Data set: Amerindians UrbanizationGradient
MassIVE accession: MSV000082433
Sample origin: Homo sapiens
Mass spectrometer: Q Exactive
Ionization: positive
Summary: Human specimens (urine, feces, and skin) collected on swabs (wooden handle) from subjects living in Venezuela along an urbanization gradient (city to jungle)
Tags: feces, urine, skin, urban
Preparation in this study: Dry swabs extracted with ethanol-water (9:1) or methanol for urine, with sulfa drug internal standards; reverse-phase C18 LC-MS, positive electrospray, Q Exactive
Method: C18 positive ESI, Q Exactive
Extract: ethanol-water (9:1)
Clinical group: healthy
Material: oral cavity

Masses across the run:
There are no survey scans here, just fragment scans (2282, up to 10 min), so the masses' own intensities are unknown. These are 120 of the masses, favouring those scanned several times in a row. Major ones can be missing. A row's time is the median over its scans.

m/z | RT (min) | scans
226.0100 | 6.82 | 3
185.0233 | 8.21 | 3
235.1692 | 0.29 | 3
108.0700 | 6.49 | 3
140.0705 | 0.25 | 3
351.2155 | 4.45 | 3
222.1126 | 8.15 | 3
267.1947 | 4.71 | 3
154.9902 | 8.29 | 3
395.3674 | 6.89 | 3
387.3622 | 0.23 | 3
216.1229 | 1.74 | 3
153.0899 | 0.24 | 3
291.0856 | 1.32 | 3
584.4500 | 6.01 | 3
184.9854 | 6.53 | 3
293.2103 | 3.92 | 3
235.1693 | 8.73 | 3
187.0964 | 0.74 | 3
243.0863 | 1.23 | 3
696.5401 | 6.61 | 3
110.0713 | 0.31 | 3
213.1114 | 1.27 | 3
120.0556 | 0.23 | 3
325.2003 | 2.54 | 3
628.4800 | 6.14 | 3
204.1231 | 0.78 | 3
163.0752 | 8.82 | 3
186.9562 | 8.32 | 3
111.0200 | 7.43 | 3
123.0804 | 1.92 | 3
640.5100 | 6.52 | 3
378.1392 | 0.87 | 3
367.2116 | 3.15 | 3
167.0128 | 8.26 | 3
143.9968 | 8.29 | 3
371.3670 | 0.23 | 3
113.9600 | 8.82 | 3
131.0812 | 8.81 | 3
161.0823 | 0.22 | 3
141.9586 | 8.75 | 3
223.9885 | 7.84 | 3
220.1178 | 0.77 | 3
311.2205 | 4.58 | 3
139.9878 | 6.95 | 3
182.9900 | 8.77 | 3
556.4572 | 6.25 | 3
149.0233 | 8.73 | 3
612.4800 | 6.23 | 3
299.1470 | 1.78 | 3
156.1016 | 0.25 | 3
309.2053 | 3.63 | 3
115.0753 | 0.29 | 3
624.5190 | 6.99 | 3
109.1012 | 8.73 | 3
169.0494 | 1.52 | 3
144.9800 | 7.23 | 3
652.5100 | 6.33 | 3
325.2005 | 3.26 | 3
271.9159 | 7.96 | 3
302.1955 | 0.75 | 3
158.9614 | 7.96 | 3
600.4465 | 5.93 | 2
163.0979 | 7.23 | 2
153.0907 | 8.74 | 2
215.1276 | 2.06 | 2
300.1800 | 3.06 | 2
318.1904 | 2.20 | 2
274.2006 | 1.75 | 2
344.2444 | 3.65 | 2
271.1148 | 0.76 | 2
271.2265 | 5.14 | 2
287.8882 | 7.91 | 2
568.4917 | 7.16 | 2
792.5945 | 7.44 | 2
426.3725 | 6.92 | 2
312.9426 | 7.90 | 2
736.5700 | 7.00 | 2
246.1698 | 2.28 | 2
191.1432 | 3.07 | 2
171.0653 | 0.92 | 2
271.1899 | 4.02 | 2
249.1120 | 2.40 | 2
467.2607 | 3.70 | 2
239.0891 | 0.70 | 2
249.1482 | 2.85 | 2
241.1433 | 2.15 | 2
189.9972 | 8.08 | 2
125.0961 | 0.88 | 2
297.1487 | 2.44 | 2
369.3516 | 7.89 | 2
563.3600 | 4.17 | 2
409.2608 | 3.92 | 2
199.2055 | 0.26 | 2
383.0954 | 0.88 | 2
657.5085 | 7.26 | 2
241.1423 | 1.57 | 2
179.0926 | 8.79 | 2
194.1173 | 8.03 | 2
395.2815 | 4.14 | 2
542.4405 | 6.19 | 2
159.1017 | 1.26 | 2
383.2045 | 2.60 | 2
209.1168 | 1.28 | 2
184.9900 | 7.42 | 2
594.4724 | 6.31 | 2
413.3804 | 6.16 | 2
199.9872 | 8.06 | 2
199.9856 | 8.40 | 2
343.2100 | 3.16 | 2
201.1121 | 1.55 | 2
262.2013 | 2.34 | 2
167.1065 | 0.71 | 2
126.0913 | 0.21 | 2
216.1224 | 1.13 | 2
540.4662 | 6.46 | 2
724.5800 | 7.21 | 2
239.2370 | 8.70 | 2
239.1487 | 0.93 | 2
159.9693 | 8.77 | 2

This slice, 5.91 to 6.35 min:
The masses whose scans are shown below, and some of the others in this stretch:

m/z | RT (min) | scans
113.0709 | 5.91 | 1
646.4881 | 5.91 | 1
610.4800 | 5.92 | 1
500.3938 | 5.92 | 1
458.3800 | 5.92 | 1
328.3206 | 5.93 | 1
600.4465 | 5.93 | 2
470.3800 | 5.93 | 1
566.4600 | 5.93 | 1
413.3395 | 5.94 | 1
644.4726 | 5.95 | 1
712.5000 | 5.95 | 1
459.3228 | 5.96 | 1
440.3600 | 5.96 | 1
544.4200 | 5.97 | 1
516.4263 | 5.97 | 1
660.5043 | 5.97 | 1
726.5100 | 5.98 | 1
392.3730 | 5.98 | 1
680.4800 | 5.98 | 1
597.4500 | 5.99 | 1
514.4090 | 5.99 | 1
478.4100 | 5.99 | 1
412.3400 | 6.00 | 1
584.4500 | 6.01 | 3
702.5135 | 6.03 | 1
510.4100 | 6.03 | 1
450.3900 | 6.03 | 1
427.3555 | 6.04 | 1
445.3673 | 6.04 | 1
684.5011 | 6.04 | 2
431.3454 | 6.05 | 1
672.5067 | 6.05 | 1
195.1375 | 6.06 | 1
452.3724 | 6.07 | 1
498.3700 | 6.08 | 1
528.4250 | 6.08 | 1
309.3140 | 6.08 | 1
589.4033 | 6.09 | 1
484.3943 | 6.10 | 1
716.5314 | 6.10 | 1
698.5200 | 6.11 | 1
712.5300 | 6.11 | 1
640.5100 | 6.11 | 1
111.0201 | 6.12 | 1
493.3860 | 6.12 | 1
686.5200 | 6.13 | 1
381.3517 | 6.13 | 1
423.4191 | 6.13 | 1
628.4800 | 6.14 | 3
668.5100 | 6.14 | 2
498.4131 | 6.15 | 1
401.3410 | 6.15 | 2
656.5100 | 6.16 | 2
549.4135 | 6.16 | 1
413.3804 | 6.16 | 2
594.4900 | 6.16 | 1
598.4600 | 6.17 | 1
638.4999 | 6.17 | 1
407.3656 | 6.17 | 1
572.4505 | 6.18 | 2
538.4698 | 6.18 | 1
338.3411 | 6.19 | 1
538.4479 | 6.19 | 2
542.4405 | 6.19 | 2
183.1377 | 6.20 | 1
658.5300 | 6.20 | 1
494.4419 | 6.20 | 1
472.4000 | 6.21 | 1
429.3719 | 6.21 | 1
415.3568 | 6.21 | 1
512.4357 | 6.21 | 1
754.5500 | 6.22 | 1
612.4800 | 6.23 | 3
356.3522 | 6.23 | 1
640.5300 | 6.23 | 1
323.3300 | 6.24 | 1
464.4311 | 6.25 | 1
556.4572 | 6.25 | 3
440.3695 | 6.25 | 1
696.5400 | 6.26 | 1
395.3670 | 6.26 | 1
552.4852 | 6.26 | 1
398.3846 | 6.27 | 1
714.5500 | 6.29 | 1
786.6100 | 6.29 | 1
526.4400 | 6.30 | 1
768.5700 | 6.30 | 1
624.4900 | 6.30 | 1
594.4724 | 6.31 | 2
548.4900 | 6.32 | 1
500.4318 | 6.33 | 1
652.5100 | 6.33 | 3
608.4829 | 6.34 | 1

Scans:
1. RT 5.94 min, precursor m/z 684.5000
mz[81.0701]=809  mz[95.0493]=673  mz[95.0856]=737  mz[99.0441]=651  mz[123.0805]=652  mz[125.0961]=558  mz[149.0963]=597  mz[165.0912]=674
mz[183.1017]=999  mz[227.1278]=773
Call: Tentative formulas, best first: C45H66NO4+, score 0.13. Fragments with one fitting formula: 95.0856 C7H11+, 81.0701 C6H9+.

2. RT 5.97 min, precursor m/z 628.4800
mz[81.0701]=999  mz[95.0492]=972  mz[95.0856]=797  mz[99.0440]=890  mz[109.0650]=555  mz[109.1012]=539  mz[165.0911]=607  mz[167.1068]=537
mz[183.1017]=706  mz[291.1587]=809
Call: Best ion formula, uncertain: C35H66NO8+.
Peak formulas, by exact mass: 81.0701 C6H9+; 95.0492 C6H7O+; 95.0856 C7H11+; 99.0440 C5H7O2+; 109.0650 C7H9O+; 109.1012 C8H13+; 165.0911 C10H13O2+; 167.1068 C10H15O2+; 183.1017 C10H15O3+; 291.1587 C17H23O4+

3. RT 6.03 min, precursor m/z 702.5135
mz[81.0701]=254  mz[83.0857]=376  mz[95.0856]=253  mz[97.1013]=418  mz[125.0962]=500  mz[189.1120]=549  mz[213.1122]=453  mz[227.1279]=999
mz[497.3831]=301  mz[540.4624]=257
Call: Best ion formula, uncertain: C38H72NO10+.
Peak formulas, by exact mass: 81.0701 C6H9+; 83.0857 C6H11+; 95.0856 C7H11+; 97.1013 C7H13+; 189.1120 C9H17O4+; 213.1122 C11H17O4+; 227.1279 C12H19O4+; 497.3831 C29H53O6+; 540.4624 C32H62NO5+

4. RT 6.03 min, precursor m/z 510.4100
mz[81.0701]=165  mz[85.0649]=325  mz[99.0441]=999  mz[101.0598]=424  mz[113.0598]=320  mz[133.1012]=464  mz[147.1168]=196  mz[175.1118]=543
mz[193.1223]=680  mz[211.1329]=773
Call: Fragments with one fitting formula: 147.1168 C11H15+, 85.0649 C5H9O+, 81.0701 C6H9+.

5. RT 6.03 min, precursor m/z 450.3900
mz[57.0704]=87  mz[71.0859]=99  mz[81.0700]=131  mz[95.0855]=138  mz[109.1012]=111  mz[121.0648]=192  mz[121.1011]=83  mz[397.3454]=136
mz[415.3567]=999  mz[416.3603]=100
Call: Fragments with one fitting formula: 109.1012 C8H13+, 95.0855 C7H11+, 81.0700 C6H9+, 71.0859 C5H11+, 57.0704 C4H9+.

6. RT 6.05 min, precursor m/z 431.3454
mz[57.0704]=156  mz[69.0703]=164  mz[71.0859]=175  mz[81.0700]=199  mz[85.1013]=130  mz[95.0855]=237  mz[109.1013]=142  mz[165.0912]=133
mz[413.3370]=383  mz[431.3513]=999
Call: Tentative formulas, best first: C23H47N2O5+, score 0.88. If right, neutral C23H46N2O5, [M+H]+. Assuming C23H47N2O5+: assigned ions: 413.3370 C23H45N2O4+, 165.0912 C10H13O2+, 109.1013 C8H13+, 95.0855 C7H11+, 85.1013 C6H13+, 81.0700 C6H9+, 71.0859 C5H11+, 69.0703 C5H9+, 57.0704 C4H9+. Neutral losses: H2O to 413.3370.

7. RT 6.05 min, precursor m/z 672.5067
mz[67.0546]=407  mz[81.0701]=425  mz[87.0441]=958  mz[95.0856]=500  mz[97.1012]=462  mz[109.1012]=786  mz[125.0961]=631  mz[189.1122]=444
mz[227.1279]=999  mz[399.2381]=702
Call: Best ion formula, uncertain: C37H70NO9+.
Peak formulas, by exact mass: 67.0546 C5H7+; 81.0701 C6H9+; 87.0441 C4H7O2+; 95.0856 C7H11+; 97.1012 C7H13+; 109.1012 C8H13+; 189.1122 C9H17O4+; 227.1279 C12H19O4+; 399.2381 C21H35O7+

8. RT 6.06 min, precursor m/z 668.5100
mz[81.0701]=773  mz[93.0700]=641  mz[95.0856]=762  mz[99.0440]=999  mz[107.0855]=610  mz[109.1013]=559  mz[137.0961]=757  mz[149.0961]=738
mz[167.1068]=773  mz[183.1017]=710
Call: Likely formula C38H66O8 ([M+NH4]+, ion C38H70NO8+).
Peak formulas, by exact mass: 81.0701 C6H9+; 93.0700 C7H9+; 95.0856 C7H11+; 99.0440 C5H7O2+; 107.0855 C8H11+; 109.1013 C8H13+; 137.0961 C9H13O+; 167.1068 C10H15O2+; 183.1017 C10H15O3+

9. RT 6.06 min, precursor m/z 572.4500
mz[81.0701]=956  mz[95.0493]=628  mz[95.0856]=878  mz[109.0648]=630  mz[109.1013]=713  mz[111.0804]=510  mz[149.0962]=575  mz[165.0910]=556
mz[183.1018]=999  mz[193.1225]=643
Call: Likely formula C32H58O7 ([M+NH4]+, ion C32H62NO7+). This scan alone may not settle the call.
Peak formulas, by exact mass: 81.0701 C6H9+; 95.0493 C6H7O+; 95.0856 C7H11+; 109.0648 C7H9O+; 109.1013 C8H13+; 111.0804 C7H11O+; 165.0910 C10H13O2+; 183.1018 C10H15O3+; 193.1225 C12H17O2+

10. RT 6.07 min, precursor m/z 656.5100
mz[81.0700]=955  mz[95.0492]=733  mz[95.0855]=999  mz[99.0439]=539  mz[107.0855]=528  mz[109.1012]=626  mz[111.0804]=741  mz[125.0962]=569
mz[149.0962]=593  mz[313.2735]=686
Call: Tentatively Squamostatin-A, CCCCCCC(O)CCCC(O)C1CCC(C(O)CCC(O)C2CCC(CCCCCCCCCC3=CC(C)OC3=O)O2)O1 or a related isomer (C37H66O8, [M+NH4]+).
Peak formulas, by exact mass: 81.0700 C6H9+; 95.0492 C6H7O+; 95.0855 C7H11+; 99.0439 C5H7O2+; 107.0855 C8H11+; 109.1012 C8H13+; 111.0804 C7H11O+; 313.2735 C19H37O3+

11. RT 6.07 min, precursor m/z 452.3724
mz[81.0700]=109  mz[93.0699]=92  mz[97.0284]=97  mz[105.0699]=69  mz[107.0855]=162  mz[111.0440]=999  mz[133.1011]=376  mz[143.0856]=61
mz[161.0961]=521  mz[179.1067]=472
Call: Best ion formula, uncertain: C27H50NO4+.
Peak formulas, by exact mass: 81.0700 C6H9+; 93.0699 C7H9+; 97.0284 C5H5O2+; 105.0699 C8H9+; 107.0855 C8H11+; 111.0440 C6H7O2+; 143.0856 C11H11+; 161.0961 C11H13O+; 179.1067 C11H15O2+

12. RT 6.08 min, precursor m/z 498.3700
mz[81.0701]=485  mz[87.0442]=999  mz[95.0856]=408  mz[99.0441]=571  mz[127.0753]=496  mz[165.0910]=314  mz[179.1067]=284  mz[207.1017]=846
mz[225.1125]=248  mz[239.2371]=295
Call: Tentative formulas, best first: C28H53NO4P+, score 0.19. Fragments with one fitting formula: 95.0856 C7H11+, 87.0442 C4H7O2+, 81.0701 C6H9+.

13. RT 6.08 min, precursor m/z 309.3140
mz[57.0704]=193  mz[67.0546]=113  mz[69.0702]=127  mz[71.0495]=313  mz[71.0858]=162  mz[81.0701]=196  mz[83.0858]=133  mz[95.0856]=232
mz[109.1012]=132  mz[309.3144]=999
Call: A weak lead: FOH 21:2, C21H40O, [M+H]+.
Peak formulas, by exact mass: 57.0704 C4H9+; 67.0546 C5H7+; 69.0702 C5H9+; 71.0495 C4H7O+; 71.0858 C5H11+; 81.0701 C6H9+; 83.0858 C6H11+; 95.0856 C7H11+; 109.1012 C8H13+; 309.3144 C21H41O+ precursor

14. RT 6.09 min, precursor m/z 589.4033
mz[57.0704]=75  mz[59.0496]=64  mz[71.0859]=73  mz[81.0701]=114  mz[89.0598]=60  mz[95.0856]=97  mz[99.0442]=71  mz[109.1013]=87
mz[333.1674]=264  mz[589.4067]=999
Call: Best ion formula, uncertain: C33H58NaO7+. This scan alone may not settle the call.
Peak formulas, by exact mass: 57.0704 C4H9+; 59.0496 C3H7O+; 71.0859 C5H11+; 81.0701 C6H9+; 95.0856 C7H11+; 99.0442 C5H7O2+; 109.1013 C8H13+; 333.1674 C17H26NaO5+; 589.4067 C33H58NaO7+ precursor

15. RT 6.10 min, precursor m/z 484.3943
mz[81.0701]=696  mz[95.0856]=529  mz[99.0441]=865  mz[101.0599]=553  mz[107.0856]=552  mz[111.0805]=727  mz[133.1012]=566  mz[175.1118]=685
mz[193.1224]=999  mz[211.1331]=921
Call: Best ion formula, uncertain: C26H55NNaO5+. Another ion of the same compound would help confirm this.
Peak formulas, by exact mass: 81.0701 C6H9+; 95.0856 C7H11+; 99.0441 C5H7O2+; 101.0599 C5H9O2+; 107.0856 C8H11+; 111.0805 C7H11O+; 175.1118 C12H15O+; 193.1224 C12H17O2+; 211.1331 C12H19O3+

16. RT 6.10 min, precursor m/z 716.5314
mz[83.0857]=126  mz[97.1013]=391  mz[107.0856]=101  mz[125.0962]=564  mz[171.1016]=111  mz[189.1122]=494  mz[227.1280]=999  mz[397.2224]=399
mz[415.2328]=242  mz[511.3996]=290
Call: Best ion formula, uncertain: C39H74NO10+.
Peak formulas, by exact mass: 83.0857 C6H11+; 97.1013 C7H13+; 107.0856 C8H11+; 171.1016 C9H15O3+; 189.1122 C9H17O4+; 227.1280 C12H19O4+; 415.2328 C21H35O8+; 511.3996 C30H55O6+

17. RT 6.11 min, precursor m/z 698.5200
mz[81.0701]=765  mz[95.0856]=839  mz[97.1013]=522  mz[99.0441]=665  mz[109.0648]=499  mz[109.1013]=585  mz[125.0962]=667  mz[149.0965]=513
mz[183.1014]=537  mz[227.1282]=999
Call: Best ion formula, uncertain: C39H72NO9+.
Peak formulas, by exact mass: 81.0701 C6H9+; 95.0856 C7H11+; 97.1013 C7H13+; 99.0441 C5H7O2+; 109.0648 C7H9O+; 109.1013 C8H13+; 183.1014 C10H15O3+; 227.1282 C12H19O4+

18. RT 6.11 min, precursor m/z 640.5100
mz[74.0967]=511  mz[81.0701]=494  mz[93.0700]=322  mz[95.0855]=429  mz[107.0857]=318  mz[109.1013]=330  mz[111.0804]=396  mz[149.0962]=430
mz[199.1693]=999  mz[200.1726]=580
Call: Fragments with one fitting formula: 109.1013 C8H13+, 107.0857 C8H11+, 95.0855 C7H11+, 93.0700 C7H9+, 81.0701 C6H9+, 74.0967 C4H12N+.

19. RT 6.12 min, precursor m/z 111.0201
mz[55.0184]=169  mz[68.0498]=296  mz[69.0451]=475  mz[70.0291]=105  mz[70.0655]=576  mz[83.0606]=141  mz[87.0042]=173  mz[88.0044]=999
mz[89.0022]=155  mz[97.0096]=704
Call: Fragments with one fitting formula: 55.0184 C3H3O+.

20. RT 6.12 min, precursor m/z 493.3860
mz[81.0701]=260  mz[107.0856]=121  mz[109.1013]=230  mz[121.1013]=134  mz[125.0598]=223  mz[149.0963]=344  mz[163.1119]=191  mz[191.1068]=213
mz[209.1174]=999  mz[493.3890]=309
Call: Tentative formulas, best first: C30H53O5+, score 0.43; C25H53N2O7+, score 0.14. Fragments with one fitting formula: 109.1013 C8H13+, 107.0856 C8H11+, 81.0701 C6H9+.

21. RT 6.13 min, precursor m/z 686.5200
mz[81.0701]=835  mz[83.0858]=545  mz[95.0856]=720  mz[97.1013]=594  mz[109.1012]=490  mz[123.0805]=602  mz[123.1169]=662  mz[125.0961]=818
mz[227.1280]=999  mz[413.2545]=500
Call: Best ion formula, uncertain: C38H72NO9+.
Peak formulas, by exact mass: 81.0701 C6H9+; 83.0858 C6H11+; 95.0856 C7H11+; 97.1013 C7H13+; 109.1012 C8H13+; 123.1169 C9H15+; 227.1280 C12H19O4+; 413.2545 C22H37O7+

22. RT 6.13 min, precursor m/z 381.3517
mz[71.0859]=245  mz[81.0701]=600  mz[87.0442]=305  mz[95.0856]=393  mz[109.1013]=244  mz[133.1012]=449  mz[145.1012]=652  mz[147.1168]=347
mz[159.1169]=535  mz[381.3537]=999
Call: Likely formula C28H48O2 ([M+H-2H2O]+, ion C28H45+).
Peak formulas, by exact mass: 71.0859 C5H11+; 81.0701 C6H9+; 95.0856 C7H11+; 109.1013 C8H13+; 145.1012 C11H13+; 147.1168 C11H15+; 159.1169 C12H15+; 381.3537 C28H45+ precursor

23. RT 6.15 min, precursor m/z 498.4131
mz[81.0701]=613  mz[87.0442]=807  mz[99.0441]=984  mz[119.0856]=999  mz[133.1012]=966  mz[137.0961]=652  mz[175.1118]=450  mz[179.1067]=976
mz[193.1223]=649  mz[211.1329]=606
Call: Tentative formulas, best first: C29H56NO5+, score 0.51. Assuming C29H56NO5+: peaks explained: 211.1329 C12H19O3+, 193.1223 C12H17O2+, 179.1067 C11H15O2+, 175.1118 C12H15O+, 137.0961 C9H13O+, 119.0856 C9H11+, 99.0441 C5H7O2+, 87.0442 C4H7O2+, 81.0701 C6H9+.

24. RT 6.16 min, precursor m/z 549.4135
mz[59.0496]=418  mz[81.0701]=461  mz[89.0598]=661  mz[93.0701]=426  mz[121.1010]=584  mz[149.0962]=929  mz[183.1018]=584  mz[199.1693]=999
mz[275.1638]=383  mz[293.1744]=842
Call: Best ion formula, uncertain: C33H57O6+. This scan alone may not settle the call.
Peak formulas, by exact mass: 59.0496 C3H7O+; 81.0701 C6H9+; 93.0701 C7H9+; 183.1018 C10H15O3+; 199.1693 C12H23O2+; 275.1638 C17H23O3+; 293.1744 C17H25O4+

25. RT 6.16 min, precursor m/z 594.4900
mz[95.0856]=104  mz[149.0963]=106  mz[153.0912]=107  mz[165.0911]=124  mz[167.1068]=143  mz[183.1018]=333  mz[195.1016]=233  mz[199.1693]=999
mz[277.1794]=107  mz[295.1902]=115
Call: Tentative formulas, best first: C39H64NO3+, score 0.21. Fragments with one fitting formula: 95.0856 C7H11+.

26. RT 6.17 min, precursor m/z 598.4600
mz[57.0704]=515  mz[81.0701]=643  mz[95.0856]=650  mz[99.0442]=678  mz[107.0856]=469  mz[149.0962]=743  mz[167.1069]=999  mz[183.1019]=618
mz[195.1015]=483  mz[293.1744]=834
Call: Fragments with one fitting formula: 107.0856 C8H11+, 95.0856 C7H11+, 81.0701 C6H9+, 57.0704 C4H9+.

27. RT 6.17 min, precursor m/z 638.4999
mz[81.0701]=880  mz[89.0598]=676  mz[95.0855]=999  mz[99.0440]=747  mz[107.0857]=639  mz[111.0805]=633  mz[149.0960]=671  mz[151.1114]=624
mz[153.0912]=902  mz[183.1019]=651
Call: Best ion formula, uncertain: C37H68NO7+. Another ion of the same compound would help confirm this.
Peak formulas, by exact mass: 81.0701 C6H9+; 95.0855 C7H11+; 99.0440 C5H7O2+; 107.0857 C8H11+; 111.0805 C7H11O+; 151.1114 C10H15O+; 153.0912 C9H13O2+; 183.1019 C10H15O3+

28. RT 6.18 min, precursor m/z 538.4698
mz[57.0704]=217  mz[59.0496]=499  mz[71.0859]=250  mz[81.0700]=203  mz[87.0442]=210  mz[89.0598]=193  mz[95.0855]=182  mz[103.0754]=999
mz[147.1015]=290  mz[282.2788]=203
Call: Best ion formula, uncertain: C29H64NO7+. This scan alone may not settle the call.
Peak formulas, by exact mass: 57.0704 C4H9+; 59.0496 C3H7O+; 71.0859 C5H11+; 81.0700 C6H9+; 87.0442 C4H7O2+; 95.0855 C7H11+; 103.0754 C5H11O2+; 147.1015 C7H15O3+; 282.2788 C18H36NO+

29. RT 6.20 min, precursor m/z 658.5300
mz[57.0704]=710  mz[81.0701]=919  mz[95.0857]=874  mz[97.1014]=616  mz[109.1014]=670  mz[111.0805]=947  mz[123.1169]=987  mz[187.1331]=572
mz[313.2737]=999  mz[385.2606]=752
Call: Fragments with one fitting formula: 123.1169 C9H15+, 109.1014 C8H13+, 97.1014 C7H13+, 95.0857 C7H11+, 81.0701 C6H9+, 57.0704 C4H9+.

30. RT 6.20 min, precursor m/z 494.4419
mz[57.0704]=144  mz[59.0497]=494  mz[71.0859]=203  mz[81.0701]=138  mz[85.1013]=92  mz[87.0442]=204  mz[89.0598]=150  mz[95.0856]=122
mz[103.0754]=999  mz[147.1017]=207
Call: Likely formula C27H56O6 ([M+NH4]+, ion C27H60NO6+).
Possible structures for C27H56O6 [M+NH4]+ (probability): CCCCCCCCCCCCCCCCOCCOCCOCCOCCOCCOC, p=35%; CCCCCCCCCCCCCCCCOCC(COCCOCCOCCOC)OC (in silico), p=3%; something else, p=62%
Peak formulas, by exact mass: 57.0704 C4H9+; 59.0497 C3H7O+; 71.0859 C5H11+; 81.0701 C6H9+; 85.1013 C6H13+; 87.0442 C4H7O2+; 95.0856 C7H11+; 103.0754 C5H11O2+; 147.1017 C7H15O3+

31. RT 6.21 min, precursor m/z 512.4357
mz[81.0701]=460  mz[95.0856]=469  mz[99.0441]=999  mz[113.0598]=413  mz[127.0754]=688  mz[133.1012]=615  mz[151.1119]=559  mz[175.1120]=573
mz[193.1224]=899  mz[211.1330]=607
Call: Fragments with one fitting formula: 95.0856 C7H11+, 81.0701 C6H9+.

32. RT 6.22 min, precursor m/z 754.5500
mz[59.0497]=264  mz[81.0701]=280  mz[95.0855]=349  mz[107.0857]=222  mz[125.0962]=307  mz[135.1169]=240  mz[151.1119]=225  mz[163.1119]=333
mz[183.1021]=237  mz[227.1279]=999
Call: Tentative formulas, best first: C42H76NO10+, score 0.14. Fragments with one fitting formula: 135.1169 C10H15+, 107.0857 C8H11+, 95.0855 C7H11+, 81.0701 C6H9+, 59.0497 C3H7O+.

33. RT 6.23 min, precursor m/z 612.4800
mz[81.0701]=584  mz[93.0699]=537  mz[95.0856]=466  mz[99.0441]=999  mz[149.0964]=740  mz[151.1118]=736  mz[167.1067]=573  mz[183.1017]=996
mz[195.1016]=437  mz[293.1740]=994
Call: Best ion formula, uncertain: C35H66NO7+.
Peak formulas, by exact mass: 81.0701 C6H9+; 93.0699 C7H9+; 95.0856 C7H11+; 99.0441 C5H7O2+; 151.1118 C10H15O+; 167.1067 C10H15O2+; 183.1017 C10H15O3+; 195.1016 C11H15O3+; 293.1740 C17H25O4+

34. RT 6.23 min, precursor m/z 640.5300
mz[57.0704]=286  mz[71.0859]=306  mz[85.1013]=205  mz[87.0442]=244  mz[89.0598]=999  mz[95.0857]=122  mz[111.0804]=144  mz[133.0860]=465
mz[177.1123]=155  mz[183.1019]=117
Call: Best ion formula, uncertain: C41H70NO4+.
Peak formulas, by exact mass: 57.0704 C4H9+; 71.0859 C5H11+; 85.1013 C6H13+; 87.0442 C4H7O2+; 95.0857 C7H11+; 111.0804 C7H11O+; 183.1019 C10H15O3+

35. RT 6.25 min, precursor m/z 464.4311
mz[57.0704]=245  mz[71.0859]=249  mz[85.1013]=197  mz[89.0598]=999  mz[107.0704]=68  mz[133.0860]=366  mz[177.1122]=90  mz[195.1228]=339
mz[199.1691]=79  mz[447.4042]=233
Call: Tentatively 2-[2-[2-(2-octadecoxyethoxy)ethoxy]ethoxy]ethanol, CCCCCCCCCCCCCCCCCCOCCOCCOCCOCCO or a related isomer (C26H54O5, [M+NH4]+).
Peak formulas, by exact mass: 57.0704 C4H9+; 71.0859 C5H11+; 85.1013 C6H13+; 107.0704 C4H11O3+; 195.1228 C8H19O5+; 199.1691 C12H23O2+; 447.4042 C26H55O5+

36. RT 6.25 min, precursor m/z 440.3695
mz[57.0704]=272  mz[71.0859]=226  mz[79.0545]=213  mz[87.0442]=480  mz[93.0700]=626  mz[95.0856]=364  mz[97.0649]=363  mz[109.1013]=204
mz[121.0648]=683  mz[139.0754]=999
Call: Fragments with one fitting formula: 109.1013 C8H13+, 95.0856 C7H11+, 93.0700 C7H9+, 87.0442 C4H7O2+, 79.0545 C6H7+, 71.0859 C5H11+, 57.0704 C4H9+.

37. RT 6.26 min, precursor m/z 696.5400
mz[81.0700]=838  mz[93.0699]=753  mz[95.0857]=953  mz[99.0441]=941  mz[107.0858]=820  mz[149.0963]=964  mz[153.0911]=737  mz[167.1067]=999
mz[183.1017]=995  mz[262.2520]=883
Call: Best ion formula, uncertain: C40H74NO8+. This scan alone may not settle the call.
Peak formulas, by exact mass: 81.0700 C6H9+; 93.0699 C7H9+; 95.0857 C7H11+; 99.0441 C5H7O2+; 107.0858 C8H11+; 153.0911 C9H13O2+; 167.1067 C10H15O2+; 183.1017 C10H15O3+; 262.2520 C18H32N+

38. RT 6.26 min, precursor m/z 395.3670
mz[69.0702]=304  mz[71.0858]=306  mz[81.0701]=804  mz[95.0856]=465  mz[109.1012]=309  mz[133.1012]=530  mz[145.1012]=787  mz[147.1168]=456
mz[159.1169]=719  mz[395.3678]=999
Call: Likely formula C29H50O2 ([M+H-2H2O]+, ion C29H47+).
Peak formulas, by exact mass: 69.0702 C5H9+; 71.0858 C5H11+; 81.0701 C6H9+; 95.0856 C7H11+; 109.1012 C8H13+; 145.1012 C11H13+; 147.1168 C11H15+; 159.1169 C12H15+; 395.3678 C29H47+ precursor

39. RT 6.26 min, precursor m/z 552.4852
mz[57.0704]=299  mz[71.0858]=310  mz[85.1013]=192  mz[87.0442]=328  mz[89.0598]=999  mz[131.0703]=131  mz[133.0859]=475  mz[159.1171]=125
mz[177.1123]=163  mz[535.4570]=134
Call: Likely formula C30H62O7 ([M+NH4]+, ion C30H66NO7+).
Possible structures for C30H62O7 [M+NH4]+ (probability): CCCCCCCCCCCCCCCCCCOCCOCCOCCOCCOCCOCCO, p=38%; something else, p=62%
Peak formulas, by exact mass: 57.0704 C4H9+; 71.0858 C5H11+; 85.1013 C6H13+; 87.0442 C4H7O2+; 131.0703 C6H11O3+; 159.1171 C12H15+; 535.4570 C30H63O7+

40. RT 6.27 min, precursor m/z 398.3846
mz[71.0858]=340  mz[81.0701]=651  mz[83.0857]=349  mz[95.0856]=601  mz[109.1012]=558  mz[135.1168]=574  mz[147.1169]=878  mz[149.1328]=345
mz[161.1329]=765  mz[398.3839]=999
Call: Fragments with one fitting formula: 161.1329 C12H17+, 149.1328 C11H17+, 147.1169 C11H15+, 135.1168 C10H15+, 109.1012 C8H13+, 95.0856 C7H11+, 83.0857 C6H11+, 81.0701 C6H9+, 71.0858 C5H11+.

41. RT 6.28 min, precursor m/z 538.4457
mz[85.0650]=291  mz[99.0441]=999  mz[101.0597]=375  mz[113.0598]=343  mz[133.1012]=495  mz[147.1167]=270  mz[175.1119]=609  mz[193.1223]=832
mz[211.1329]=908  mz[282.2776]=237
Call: Best ion formula, uncertain: C32H60NO5+.
Peak formulas, by exact mass: 85.0650 C5H9O+; 99.0441 C5H7O2+; 101.0597 C5H9O2+; 113.0598 C6H9O2+; 147.1167 C11H15+; 175.1119 C12H15O+; 193.1223 C12H17O2+; 211.1329 C12H19O3+

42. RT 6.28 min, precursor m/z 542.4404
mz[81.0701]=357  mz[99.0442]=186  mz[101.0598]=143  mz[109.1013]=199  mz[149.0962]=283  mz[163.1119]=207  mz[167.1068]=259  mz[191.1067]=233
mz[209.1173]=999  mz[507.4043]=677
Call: Likely formula C31H56O6 ([M+NH4]+, ion C31H60NO6+). This scan alone may not settle the call.
Peak formulas, by exact mass: 81.0701 C6H9+; 99.0442 C5H7O2+; 101.0598 C5H9O2+; 109.1013 C8H13+; 163.1119 C11H15O+; 167.1068 C10H15O2+; 191.1067 C12H15O2+; 209.1173 C12H17O3+; 507.4043 C31H55O5+

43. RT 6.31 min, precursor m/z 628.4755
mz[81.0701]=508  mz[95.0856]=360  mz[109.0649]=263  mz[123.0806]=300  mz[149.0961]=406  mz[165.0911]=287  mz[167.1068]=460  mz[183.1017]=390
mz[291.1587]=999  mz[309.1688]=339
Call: Best ion formula, uncertain: C35H66NO8+.
Peak formulas, by exact mass: 81.0701 C6H9+; 95.0856 C7H11+; 109.0649 C7H9O+; 165.0911 C10H13O2+; 167.1068 C10H15O2+; 183.1017 C10H15O3+; 291.1587 C17H23O4+; 309.1688 C17H25O5+

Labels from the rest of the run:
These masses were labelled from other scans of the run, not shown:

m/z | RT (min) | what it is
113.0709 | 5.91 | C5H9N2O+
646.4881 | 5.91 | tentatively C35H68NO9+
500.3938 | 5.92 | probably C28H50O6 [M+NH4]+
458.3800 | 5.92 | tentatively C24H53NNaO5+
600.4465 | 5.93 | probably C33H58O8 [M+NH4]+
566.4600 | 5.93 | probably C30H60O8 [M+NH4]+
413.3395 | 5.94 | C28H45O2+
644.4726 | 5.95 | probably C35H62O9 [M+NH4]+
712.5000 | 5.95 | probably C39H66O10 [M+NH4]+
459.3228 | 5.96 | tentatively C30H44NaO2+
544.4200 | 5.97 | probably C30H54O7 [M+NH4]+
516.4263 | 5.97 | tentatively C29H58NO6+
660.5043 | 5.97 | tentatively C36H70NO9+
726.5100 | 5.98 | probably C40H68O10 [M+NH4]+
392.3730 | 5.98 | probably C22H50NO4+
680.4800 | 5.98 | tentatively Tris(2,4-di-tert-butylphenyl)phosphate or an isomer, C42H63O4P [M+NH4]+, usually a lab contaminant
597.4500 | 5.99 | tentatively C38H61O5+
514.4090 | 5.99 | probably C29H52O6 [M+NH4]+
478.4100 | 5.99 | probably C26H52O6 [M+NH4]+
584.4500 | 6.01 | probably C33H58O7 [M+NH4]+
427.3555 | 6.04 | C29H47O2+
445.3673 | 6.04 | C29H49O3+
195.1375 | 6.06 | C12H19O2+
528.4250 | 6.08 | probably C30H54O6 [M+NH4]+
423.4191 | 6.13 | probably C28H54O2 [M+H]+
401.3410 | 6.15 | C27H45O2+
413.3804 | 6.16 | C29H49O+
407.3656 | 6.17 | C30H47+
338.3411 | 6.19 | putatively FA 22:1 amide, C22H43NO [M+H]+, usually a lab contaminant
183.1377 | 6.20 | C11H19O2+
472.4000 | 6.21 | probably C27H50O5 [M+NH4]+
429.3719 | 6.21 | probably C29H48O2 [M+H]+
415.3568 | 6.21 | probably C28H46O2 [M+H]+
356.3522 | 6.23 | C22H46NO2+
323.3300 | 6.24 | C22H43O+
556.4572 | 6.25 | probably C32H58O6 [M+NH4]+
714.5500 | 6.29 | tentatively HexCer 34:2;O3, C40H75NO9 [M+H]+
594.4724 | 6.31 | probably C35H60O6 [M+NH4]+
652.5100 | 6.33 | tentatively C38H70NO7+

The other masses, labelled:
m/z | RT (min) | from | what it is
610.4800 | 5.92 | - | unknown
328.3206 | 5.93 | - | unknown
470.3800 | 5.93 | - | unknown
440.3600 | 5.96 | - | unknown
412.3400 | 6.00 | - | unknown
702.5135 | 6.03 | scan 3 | tentatively C38H72NO10+
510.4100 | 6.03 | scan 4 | unknown
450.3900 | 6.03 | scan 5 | unknown
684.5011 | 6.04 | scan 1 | unknown
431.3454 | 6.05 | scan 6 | unknown
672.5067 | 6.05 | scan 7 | tentatively C37H70NO9+
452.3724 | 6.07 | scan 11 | tentatively C27H50NO4+
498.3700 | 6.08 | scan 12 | unknown
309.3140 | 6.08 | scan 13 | tentatively FOH 21:2, C21H40O [M+H]+
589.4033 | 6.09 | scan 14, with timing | probably [M+Na]+ of the molecule that gives 584.4500 (C33H58O7)
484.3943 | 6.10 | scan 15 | tentatively C26H55NNaO5+
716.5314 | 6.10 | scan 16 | tentatively C39H74NO10+
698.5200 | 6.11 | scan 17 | tentatively C39H72NO9+
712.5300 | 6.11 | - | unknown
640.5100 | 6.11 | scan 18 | unknown
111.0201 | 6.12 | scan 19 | unknown
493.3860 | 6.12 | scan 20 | unknown
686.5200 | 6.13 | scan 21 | tentatively C38H72NO9+
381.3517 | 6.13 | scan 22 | probably C28H48O2 [M+H-2H2O]+
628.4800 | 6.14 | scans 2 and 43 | tentatively C35H66NO8+
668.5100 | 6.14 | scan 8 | probably C38H66O8 [M+NH4]+
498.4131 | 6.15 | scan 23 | unknown
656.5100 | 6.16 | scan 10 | tentatively Squamostatin-A or an isomer, C37H66O8 [M+NH4]+
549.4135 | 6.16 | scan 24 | tentatively C33H57O6+
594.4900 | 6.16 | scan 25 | unknown
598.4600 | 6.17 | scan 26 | unknown
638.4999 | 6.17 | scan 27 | tentatively C37H68NO7+
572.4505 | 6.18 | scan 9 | probably C32H58O7 [M+NH4]+
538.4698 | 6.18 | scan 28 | tentatively C29H64NO7+
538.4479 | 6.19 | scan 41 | tentatively C32H60NO5+
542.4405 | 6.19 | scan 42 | probably C31H56O6 [M+NH4]+
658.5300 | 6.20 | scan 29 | unknown
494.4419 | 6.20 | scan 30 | probably C27H56O6 [M+NH4]+
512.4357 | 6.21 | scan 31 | unknown
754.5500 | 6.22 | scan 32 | unknown
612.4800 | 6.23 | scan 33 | tentatively C35H66NO7+
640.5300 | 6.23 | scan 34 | tentatively C41H70NO4+
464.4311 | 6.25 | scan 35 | tentatively 2-[2-[2-(2-octadecoxyethoxy)ethoxy]ethoxy]ethanol or an isomer, C26H54O5 [M+NH4]+, usually a lab contaminant
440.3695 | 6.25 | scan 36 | unknown
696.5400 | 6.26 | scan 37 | tentatively C40H74NO8+
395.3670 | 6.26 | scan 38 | probably C29H50O2 [M+H-2H2O]+
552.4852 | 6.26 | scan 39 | probably C30H62O7 [M+NH4]+
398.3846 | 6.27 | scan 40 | unknown
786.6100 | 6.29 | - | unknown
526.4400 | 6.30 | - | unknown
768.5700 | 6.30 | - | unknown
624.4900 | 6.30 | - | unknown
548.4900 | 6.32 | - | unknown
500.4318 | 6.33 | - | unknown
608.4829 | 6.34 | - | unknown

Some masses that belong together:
- At 6.01 min, 2 masses probably come from one molecule, C33H58O7: 584.4500 [M+NH4]+ and 589.4033 [M+Na]+.